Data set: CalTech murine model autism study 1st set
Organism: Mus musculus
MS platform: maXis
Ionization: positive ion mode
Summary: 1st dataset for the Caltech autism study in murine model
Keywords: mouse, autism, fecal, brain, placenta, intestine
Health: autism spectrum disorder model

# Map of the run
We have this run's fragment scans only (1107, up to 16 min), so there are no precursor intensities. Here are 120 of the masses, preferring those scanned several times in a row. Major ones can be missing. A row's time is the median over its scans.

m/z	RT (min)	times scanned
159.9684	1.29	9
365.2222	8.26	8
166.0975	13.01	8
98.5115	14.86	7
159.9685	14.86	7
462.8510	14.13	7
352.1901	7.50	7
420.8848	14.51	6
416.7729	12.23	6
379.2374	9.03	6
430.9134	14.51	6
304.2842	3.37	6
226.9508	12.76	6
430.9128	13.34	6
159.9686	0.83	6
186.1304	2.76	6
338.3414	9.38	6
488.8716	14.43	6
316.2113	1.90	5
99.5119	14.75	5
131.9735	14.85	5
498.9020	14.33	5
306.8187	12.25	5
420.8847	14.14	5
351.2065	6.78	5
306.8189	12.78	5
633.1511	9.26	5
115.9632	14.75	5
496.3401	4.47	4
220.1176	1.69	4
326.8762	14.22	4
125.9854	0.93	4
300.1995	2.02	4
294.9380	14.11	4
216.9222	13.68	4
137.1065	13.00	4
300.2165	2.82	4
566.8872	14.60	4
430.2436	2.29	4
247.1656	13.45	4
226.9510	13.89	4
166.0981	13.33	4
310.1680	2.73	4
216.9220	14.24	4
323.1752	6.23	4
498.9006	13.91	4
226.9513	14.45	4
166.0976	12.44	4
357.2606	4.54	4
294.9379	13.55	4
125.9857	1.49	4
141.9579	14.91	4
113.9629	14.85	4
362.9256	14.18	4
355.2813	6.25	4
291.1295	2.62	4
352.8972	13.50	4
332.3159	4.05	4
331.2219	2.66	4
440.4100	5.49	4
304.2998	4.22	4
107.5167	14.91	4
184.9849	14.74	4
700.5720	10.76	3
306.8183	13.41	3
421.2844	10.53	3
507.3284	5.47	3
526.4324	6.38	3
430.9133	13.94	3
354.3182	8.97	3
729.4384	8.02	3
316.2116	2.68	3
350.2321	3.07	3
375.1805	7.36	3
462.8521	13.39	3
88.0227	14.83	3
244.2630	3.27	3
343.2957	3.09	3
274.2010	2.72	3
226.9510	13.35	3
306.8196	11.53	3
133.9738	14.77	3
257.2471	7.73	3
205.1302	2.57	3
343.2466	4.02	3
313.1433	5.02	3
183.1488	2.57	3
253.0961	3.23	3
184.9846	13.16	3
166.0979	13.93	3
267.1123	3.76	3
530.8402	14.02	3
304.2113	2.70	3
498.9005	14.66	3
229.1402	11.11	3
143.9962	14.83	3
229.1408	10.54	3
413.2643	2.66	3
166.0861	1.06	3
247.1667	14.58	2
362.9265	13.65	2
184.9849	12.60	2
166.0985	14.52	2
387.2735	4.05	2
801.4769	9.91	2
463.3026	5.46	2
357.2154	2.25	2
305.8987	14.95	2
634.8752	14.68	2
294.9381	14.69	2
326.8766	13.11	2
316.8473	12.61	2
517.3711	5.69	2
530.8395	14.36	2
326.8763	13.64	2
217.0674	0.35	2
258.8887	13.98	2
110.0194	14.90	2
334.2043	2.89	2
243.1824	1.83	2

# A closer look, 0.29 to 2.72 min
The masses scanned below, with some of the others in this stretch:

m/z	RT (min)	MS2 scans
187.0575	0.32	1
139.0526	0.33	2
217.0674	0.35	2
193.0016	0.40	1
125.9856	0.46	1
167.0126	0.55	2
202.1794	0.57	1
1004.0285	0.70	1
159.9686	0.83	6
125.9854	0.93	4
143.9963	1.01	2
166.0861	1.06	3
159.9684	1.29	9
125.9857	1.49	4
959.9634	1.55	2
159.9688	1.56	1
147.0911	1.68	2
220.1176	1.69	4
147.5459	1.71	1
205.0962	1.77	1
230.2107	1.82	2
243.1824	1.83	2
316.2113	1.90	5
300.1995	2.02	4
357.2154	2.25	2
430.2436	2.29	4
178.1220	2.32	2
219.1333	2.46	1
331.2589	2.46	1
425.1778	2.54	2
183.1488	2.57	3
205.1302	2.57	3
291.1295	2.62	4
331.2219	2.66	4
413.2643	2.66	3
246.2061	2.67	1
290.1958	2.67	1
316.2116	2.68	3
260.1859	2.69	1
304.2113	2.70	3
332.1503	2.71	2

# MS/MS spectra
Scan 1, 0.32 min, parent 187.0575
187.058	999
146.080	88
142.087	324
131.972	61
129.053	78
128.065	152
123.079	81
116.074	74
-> No confident formula. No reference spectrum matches.

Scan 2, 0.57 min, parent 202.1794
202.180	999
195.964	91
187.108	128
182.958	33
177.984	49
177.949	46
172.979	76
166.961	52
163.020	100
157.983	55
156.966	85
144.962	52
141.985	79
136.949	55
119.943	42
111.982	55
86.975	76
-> Ion formula probably C11H24NO2+.

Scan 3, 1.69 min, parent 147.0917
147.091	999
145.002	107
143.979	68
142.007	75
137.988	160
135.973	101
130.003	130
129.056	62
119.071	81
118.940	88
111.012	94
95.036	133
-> Ion formula probably C9H11N2+.

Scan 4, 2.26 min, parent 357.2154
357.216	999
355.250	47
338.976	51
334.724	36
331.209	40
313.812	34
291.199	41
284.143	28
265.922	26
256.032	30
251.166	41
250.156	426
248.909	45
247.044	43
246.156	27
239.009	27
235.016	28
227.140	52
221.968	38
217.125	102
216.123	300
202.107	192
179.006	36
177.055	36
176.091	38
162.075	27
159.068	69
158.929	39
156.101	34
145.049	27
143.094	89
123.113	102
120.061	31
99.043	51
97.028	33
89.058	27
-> No confident formula. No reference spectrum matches.

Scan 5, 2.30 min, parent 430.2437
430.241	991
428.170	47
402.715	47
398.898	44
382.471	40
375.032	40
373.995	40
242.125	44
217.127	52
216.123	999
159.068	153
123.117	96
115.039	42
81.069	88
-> Likely COC(=O)CCC(=O)OCCN1C(C)(C)CC(OC(=O)CCC(=O)OC)CC1(C)C (C21H35NO8, [M+H]+). This scan alone may not settle the call. (p = 0.73).
Chance of each structure for C21H35NO8 [M+H]+: COC(=O)CCC(=O)OCCN1C(C)(C)CC(OC(=O)CCC(=O)OC)CC1(C)C, p=73%; something else, p=27%
Peaks: 430.241 C21H36NO8+ (precursor); 216.123 C10H18NO4+; 159.068 C10H9NO+•; 123.117 C9H15+; 115.039 C5H7O3+ (piece *C(=O)CCC(=O)OC); 81.069 C6H9+

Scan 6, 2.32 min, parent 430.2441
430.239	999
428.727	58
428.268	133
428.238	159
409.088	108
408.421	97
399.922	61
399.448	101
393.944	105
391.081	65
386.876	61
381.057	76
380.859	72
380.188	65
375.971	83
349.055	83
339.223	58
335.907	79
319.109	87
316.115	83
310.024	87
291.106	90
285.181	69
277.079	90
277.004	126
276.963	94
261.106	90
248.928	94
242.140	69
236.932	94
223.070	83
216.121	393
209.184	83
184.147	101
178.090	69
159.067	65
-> Ion formula C21H36NO8+; adduct and structure open. This scan alone may not settle the call.

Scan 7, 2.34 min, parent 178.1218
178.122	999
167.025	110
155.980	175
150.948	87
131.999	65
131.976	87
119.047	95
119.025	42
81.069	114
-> Ion formula probably C11H16NO+. This scan alone may not settle the call.

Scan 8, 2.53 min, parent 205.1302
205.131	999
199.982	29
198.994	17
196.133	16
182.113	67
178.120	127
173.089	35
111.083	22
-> Ion formula C10H18N2NaO+; adduct and structure open. This ion alone may not settle the call.

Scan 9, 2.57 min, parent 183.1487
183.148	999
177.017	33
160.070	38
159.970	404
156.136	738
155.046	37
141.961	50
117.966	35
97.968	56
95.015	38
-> Ion formula C10H19N2O+; adduct and structure open. This scan alone may not settle the call. Much of the strong signal is not assigned to this ion.

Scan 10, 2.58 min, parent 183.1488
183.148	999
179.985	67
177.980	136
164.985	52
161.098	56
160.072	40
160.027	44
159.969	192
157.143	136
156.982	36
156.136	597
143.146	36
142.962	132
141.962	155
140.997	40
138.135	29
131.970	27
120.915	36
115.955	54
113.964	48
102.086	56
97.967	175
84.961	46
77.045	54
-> Ion formula C10H19N2O+; adduct and structure open. This scan alone may not settle the call. Much of the strong signal is not assigned to this ion.

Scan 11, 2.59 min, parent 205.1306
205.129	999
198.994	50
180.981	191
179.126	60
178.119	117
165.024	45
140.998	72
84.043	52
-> Ion formula C10H18N2NaO+; adduct and structure open. This ion alone may not settle the call.

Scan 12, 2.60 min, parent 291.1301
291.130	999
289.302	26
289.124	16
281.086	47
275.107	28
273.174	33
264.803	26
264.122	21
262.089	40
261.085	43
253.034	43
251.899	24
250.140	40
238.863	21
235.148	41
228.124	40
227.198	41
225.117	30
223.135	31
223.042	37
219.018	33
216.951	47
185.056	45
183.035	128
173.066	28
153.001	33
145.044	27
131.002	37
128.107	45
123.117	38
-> Ion formula probably C20H20P+.

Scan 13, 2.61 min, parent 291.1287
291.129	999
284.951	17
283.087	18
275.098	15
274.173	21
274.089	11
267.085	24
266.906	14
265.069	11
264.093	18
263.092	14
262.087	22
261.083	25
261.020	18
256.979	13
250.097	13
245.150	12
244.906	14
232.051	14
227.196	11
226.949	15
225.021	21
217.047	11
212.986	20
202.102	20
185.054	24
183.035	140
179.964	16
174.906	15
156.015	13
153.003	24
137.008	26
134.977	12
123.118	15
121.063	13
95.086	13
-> Ion formula C20H20P+; adduct and structure open.

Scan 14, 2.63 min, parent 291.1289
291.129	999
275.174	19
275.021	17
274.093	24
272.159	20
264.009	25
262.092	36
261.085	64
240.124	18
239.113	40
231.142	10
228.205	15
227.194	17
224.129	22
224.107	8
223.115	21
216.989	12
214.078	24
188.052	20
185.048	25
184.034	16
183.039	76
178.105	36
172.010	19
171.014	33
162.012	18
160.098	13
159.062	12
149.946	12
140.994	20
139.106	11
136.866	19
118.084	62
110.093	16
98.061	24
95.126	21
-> Ion formula C20H20P+; adduct and structure open. This scan alone may not settle the call.

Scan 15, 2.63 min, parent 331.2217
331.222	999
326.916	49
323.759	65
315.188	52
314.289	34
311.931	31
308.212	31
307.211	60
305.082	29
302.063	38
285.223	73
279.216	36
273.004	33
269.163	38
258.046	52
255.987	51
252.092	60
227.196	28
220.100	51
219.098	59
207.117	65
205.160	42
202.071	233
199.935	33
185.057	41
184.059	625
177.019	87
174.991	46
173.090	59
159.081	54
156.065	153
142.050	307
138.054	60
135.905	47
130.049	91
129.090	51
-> Ion formula C16H31N2O5+; adduct and structure open. This scan alone may not settle the call.

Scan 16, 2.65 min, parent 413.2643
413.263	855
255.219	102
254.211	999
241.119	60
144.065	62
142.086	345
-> Candidate ion formulas, none certain: C21H37N2O6+ 0.29. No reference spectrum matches.

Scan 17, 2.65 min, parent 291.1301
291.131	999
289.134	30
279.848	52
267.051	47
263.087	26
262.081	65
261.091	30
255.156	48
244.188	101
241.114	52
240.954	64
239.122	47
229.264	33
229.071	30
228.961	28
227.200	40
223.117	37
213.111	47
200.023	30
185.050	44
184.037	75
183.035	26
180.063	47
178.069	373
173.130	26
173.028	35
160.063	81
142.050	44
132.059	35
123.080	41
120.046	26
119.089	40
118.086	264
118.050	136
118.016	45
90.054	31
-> Ion formula C20H20P+; adduct and structure open. This scan alone may not settle the call.

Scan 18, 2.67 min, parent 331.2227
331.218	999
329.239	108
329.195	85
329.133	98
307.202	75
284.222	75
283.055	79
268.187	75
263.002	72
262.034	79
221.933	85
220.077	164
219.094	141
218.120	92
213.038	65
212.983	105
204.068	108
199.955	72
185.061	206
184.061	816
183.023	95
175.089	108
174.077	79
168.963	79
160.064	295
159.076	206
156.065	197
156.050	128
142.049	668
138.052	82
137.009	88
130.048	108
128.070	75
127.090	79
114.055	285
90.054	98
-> No confident formula. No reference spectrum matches.

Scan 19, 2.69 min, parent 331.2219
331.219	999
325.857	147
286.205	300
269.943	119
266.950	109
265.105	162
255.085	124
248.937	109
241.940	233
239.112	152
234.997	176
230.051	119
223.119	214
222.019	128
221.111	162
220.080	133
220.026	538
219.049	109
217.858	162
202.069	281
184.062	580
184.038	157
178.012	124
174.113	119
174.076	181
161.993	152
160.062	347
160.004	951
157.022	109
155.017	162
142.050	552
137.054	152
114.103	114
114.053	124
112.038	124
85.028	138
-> Ion formula C16H31N2O5+; adduct and structure open. This scan alone may not settle the call. Much of the strong signal is not assigned to this ion.

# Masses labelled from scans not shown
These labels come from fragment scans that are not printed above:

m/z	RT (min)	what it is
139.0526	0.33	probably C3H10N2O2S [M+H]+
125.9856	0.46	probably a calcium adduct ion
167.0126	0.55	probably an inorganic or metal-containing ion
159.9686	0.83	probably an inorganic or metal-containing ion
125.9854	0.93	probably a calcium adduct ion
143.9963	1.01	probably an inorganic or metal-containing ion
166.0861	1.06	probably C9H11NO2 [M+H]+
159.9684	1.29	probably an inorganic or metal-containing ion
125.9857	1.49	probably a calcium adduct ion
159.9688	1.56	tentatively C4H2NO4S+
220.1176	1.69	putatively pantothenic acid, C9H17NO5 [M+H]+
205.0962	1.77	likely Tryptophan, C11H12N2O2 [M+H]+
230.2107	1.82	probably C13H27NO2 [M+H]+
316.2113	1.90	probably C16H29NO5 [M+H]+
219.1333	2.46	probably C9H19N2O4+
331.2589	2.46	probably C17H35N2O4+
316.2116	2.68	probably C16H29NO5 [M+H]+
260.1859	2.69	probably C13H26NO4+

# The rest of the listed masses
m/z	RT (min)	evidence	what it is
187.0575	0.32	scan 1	not assigned
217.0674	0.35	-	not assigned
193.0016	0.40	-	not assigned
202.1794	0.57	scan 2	tentatively C11H24NO2+
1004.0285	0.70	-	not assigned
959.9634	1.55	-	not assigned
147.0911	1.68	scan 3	tentatively C9H11N2+
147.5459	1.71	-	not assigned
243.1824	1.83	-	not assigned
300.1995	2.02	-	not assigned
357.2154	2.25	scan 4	not assigned
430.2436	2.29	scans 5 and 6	likely COC(=O)CCC(=O)OCCN1C(C)(C)CC(OC(=O)CCC(=O)OC)CC1(C)C, C21H35NO8 [M+H]+, usually a lab contaminant
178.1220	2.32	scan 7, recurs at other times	tentatively C11H16NO+ (perhaps background, or a peak's tail)
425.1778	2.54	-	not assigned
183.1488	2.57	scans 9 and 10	probably C10H19N2O+ (the spectrum may be mixed)
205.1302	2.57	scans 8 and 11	probably C10H18N2NaO+
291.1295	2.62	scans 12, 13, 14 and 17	tentatively C20H20P+
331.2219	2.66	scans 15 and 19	probably C16H31N2O5+
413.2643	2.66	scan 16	not assigned
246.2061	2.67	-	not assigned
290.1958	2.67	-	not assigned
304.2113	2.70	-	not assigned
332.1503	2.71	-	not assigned